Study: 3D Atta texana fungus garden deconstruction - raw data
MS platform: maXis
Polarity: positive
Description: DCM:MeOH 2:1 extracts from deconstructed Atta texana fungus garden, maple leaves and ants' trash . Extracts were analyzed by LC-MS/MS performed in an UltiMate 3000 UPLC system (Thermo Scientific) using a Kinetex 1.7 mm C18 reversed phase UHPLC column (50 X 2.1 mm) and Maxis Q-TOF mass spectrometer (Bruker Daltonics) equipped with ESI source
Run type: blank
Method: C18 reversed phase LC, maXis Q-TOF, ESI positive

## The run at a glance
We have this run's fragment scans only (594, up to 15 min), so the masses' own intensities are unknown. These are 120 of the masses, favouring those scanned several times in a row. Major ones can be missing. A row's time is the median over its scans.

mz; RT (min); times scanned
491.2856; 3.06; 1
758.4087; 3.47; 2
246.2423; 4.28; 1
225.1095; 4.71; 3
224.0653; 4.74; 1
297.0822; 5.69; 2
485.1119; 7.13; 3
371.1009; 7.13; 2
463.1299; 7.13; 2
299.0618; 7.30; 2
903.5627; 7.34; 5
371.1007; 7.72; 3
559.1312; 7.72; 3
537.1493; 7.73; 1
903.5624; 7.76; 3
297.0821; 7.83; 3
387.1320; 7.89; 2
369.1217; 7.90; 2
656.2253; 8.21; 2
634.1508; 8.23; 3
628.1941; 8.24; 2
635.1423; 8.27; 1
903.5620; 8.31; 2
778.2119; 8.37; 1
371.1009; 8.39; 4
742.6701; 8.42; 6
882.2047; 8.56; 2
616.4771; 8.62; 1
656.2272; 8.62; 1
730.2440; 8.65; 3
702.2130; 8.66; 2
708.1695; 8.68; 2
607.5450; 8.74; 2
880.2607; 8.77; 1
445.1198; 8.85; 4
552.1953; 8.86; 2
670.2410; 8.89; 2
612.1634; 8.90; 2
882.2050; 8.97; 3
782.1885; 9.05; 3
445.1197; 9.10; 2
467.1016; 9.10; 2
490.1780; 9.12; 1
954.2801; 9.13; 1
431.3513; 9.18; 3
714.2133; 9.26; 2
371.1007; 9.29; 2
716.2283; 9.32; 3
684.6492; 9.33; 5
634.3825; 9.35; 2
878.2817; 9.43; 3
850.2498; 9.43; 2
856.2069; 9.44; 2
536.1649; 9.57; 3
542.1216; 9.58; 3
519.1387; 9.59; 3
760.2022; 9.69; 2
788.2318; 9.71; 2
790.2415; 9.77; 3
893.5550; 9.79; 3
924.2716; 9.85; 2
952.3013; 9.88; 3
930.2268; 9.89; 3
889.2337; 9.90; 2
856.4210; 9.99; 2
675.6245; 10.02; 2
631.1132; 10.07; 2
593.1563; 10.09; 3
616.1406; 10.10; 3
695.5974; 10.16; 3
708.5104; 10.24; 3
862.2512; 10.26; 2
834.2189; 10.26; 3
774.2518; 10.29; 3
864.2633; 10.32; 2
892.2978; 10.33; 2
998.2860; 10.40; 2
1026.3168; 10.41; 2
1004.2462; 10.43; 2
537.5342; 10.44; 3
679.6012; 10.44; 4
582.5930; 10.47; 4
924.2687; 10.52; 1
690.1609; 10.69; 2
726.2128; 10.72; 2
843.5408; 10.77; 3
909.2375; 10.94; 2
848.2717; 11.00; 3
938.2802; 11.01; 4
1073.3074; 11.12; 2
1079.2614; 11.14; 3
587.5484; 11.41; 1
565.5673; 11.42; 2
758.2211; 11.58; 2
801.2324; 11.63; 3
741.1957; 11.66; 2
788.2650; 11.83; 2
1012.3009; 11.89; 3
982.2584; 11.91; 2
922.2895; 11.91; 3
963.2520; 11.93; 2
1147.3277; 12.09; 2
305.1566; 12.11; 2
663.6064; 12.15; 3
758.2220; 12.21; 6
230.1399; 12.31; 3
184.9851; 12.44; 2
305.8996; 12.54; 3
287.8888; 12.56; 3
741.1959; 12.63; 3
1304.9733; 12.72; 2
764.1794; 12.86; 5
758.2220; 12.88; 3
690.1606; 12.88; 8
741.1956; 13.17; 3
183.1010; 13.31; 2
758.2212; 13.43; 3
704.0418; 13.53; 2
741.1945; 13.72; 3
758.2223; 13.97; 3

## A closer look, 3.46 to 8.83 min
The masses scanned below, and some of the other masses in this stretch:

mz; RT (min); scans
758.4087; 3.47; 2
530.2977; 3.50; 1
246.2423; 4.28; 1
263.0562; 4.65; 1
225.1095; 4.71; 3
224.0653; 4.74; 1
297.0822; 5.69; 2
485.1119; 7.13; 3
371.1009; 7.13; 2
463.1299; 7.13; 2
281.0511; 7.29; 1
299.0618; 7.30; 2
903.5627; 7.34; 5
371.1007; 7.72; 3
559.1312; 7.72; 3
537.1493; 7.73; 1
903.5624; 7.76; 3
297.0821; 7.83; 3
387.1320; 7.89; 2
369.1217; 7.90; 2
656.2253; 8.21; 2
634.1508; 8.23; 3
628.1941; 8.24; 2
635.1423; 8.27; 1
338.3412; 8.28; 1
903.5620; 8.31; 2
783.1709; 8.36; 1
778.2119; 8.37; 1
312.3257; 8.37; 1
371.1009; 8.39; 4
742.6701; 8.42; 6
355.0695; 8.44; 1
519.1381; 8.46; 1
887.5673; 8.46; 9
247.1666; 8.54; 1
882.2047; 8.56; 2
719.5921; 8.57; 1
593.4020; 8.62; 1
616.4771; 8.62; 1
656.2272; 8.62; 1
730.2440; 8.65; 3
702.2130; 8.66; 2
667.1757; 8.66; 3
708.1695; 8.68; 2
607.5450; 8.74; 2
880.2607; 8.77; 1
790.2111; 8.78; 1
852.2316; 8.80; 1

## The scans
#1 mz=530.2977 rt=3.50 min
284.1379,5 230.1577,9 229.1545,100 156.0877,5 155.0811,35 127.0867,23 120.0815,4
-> Ion formula C27H40N5O6+; adduct and structure open. (p = 1.00). Likely class: Polypeptides.
Peak formulas, by exact mass: 120.0815: C8H10N+ | 127.0867: C6H11N2O+ | 155.0811: C7H11N2O2+ | 156.0877: C5H10N5O+ | 229.1545: C11H21N2O3+ | 284.1379: C16H18N3O2+

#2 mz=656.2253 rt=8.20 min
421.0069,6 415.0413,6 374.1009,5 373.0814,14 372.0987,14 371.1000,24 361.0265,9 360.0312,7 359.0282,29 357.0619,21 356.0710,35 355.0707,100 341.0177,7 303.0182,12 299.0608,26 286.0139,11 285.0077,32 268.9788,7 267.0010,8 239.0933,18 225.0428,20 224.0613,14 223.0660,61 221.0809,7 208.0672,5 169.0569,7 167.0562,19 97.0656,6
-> Reads as siloxane background ion. (p = 0.95)

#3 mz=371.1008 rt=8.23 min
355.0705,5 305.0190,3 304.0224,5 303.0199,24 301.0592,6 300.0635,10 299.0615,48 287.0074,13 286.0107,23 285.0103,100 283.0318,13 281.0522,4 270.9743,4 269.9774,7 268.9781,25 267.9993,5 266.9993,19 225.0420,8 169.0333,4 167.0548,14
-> Reads as siloxane background ion. (p = 0.95)

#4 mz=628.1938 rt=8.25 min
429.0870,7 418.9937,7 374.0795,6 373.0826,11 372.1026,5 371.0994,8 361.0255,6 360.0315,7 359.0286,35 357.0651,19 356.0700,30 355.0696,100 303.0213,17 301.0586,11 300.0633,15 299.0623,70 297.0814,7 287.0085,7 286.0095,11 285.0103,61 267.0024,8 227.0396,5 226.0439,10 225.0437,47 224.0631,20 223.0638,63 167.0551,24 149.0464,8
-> Reads as siloxane background ion. (p = 0.95)

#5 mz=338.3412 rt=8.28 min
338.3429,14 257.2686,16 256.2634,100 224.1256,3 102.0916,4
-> Likely N-cyclohexylhexadecanamide, CCCCCCCCCCCCCCCC(=O)NC1CCCCC1 or a close isomer (C22H43NO, [M+H]+). (p = 0.74). Likely class: Fatty Acyls.
Peak formulas, by exact mass: 102.0916: C5H12NO+ | 256.2634: C16H34NO+ loss of C6H10 | 338.3429: precursor

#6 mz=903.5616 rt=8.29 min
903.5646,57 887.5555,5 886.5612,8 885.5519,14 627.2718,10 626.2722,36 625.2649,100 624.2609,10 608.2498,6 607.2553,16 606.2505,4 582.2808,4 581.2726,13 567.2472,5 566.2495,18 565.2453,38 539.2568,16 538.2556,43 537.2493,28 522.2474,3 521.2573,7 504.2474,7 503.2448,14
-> Best ion formula, uncertain: C55H75N4O7+. A better scan would help confirm this. (p = 0.81).
Peak formulas, by exact mass: 537.2493: C32H33N4O4+ | 565.2453: C33H33N4O5+ | 581.2726: C34H37N4O5+ | 607.2553: C35H35N4O6+ | 625.2649: C35H37N4O7+ | 626.2722: C35H38N4O7+• | 885.5519: C55H73N4O6+ loss of H2O | 903.5646: precursor

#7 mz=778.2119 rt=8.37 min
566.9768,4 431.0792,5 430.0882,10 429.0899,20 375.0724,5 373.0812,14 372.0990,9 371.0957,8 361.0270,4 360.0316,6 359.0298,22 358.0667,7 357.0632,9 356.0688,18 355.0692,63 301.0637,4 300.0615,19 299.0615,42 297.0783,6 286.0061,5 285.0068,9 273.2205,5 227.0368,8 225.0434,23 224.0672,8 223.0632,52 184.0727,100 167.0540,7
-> Reads as siloxane background ion. (p = 0.95)

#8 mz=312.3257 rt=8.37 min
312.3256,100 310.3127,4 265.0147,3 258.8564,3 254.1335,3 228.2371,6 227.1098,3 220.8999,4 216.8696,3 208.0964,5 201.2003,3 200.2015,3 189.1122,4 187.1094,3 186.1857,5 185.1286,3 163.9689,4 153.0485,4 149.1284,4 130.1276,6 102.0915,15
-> Best ion formula, uncertain: C20H42NO+.

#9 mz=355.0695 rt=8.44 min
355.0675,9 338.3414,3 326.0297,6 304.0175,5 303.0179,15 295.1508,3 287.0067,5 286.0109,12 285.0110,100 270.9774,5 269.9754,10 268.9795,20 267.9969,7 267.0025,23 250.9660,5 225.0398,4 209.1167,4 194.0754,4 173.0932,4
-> Reads as siloxane background ion. (p = 0.95)

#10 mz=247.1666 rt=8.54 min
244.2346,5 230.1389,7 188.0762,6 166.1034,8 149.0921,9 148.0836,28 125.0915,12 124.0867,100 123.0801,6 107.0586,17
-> Best ion formula, uncertain: C12H19N6+. A better scan would help confirm this. (p = 0.82).
Peak formulas, by exact mass: 124.0867: C6H10N3+ | 230.1389: C12H16N5+ loss of NH3

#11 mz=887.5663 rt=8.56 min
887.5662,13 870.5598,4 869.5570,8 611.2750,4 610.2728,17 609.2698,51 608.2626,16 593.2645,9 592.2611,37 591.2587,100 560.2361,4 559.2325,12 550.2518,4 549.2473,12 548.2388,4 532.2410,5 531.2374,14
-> Best ion formula, uncertain: C55H75N4O6+. Another ion of the same compound would help confirm this. (p = 0.62).
Peak formulas, by exact mass: 531.2374: C33H31N4O3+ | 549.2473: C33H33N4O4+ | 559.2325: C34H31N4O4+ | 591.2587: C35H35N4O5+ | 608.2626: C35H36N4O6+• | 609.2698: C35H37N4O6+ | 869.5570: C55H73N4O5+ loss of H2O | 887.5662: precursor

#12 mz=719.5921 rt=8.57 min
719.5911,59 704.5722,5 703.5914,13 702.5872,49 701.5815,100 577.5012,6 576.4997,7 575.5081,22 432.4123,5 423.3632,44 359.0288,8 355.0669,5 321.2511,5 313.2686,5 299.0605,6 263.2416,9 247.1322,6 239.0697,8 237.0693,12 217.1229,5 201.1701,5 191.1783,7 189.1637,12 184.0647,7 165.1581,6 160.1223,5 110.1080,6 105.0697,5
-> Best ion formula, uncertain: C43H79N2O6+. (p = 0.60).
Peak formulas, by exact mass: 105.0697: C8H9+ | 189.1637: C14H21+ | 191.1783: C14H23+ | 217.1229: C14H17O2+ | 239.0697: C15H11O3+ | 247.1322: C15H19O3+ | 575.5081: C40H65NO+• | 576.4997: C36H66NO4+ | 701.5815: C43H77N2O5+ loss of H2O | 719.5911: precursor

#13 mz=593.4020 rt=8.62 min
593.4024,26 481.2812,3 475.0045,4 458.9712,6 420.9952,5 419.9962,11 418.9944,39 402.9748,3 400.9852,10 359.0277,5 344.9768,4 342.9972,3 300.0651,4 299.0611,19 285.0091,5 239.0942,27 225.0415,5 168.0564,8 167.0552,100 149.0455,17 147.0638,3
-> Reads as siloxane background ion. (p = 0.95)

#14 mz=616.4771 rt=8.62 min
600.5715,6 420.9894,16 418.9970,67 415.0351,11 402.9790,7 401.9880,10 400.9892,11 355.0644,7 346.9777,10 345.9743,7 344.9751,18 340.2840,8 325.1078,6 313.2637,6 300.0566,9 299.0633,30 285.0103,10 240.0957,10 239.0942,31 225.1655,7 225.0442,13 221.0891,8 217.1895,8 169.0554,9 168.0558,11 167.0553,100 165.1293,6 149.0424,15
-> Reads as siloxane background ion. (p = 0.95)

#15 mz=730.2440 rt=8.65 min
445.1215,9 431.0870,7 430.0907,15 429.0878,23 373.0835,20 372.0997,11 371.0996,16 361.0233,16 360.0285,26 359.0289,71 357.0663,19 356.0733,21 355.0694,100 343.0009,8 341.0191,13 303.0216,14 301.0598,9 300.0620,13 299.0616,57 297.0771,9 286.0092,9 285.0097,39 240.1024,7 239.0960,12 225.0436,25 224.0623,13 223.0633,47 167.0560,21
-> Reads as siloxane background ion. (p = 0.95)

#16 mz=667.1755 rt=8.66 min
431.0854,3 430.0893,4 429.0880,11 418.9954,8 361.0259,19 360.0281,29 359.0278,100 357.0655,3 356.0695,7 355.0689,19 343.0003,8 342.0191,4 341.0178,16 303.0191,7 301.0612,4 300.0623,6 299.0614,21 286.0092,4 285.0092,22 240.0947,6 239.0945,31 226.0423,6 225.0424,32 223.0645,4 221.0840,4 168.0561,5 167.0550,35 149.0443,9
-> Reads as siloxane background ion. (p = 0.95)

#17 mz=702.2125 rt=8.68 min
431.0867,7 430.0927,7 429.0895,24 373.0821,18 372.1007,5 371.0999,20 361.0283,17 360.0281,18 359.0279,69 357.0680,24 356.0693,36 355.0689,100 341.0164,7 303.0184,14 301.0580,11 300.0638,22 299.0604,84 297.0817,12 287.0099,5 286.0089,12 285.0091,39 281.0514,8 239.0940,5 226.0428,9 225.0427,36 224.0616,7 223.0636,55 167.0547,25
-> Reads as siloxane background ion. (p = 0.95)

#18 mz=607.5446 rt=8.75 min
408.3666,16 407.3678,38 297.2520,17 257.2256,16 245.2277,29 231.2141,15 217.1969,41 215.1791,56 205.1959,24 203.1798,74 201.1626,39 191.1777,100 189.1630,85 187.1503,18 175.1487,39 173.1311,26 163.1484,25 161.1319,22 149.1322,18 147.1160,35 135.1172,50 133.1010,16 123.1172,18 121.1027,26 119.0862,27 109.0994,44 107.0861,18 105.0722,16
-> Ion C42H71O2+, likely [M+H]+ of C42H70O2; structure open. (p = 0.75).
Peak formulas, by exact mass: 107.0861: C8H11+ | 119.0862: C9H11+ | 123.1172: C9H15+ | 133.1010: C10H13+ | 135.1172: C10H15+ | 147.1160: C11H15+ | 149.1322: C11H17+ | 161.1319: C12H17+ | 163.1484: C12H19+ | 175.1487: C13H19+ | 189.1630: C14H21+ | 201.1626: C15H21+ | 203.1798: C15H23+ | 205.1959: C15H25+ | 215.1791: C16H23+ | 257.2256: C19H29+ | 407.3678: C30H47+

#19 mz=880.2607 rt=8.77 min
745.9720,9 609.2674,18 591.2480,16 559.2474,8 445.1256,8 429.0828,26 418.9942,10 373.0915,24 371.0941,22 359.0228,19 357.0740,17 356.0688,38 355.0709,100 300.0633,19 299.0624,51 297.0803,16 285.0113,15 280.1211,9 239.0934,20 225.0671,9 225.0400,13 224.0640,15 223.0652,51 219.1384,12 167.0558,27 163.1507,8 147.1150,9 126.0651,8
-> Reads as siloxane background ion. A better scan would help confirm this. (p = 0.93)

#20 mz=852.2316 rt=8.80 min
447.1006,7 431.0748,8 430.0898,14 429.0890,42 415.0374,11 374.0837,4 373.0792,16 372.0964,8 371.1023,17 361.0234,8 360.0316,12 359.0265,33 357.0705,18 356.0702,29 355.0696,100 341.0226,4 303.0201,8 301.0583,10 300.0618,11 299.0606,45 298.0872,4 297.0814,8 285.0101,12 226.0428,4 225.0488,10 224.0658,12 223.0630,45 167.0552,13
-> Reads as siloxane background ion. (p = 0.95)

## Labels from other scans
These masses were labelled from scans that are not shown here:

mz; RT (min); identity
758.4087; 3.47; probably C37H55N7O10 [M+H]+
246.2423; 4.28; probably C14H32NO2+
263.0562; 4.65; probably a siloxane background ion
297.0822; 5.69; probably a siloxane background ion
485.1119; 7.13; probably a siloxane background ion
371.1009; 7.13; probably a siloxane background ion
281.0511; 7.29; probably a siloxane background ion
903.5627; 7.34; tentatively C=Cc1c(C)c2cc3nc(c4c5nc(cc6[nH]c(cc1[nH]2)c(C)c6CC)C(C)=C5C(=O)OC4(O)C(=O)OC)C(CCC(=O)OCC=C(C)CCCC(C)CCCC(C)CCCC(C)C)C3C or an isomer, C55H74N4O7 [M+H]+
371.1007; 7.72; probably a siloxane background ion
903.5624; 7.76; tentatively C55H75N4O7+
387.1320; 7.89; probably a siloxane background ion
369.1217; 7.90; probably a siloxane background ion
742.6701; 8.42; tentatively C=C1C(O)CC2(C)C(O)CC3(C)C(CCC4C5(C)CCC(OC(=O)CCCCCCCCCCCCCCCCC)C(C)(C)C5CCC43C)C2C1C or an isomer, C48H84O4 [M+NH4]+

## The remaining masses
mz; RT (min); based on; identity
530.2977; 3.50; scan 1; C27H40N5O6+
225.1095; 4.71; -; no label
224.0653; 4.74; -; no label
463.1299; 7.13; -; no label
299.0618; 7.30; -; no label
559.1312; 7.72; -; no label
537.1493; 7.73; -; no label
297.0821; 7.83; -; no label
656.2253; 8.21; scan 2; probably a siloxane background ion
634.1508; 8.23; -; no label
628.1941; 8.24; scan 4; probably a siloxane background ion
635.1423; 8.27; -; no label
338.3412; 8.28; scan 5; likely N-cyclohexylhexadecanamide or an isomer, C22H43NO [M+H]+, usually a lab contaminant
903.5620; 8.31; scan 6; tentatively C55H75N4O7+
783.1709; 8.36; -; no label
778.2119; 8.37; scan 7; probably a siloxane background ion
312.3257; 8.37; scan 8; tentatively C20H42NO+
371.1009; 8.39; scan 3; probably a siloxane background ion
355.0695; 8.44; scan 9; probably a siloxane background ion
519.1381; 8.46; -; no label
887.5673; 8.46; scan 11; tentatively C55H75N4O6+
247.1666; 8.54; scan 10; tentatively C12H19N6+
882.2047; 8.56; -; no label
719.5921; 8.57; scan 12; tentatively C43H79N2O6+
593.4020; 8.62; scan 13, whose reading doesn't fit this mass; no label
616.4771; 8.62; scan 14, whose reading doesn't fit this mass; no label
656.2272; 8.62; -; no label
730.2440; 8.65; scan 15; probably a siloxane background ion
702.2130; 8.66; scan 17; probably a siloxane background ion
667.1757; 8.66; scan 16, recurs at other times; probably a siloxane background ion (perhaps background, or a peak's tail)
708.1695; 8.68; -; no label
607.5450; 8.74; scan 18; probably C42H70O2 [M+H]+
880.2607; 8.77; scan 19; probably a siloxane background ion
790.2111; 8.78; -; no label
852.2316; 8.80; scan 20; probably a siloxane background ion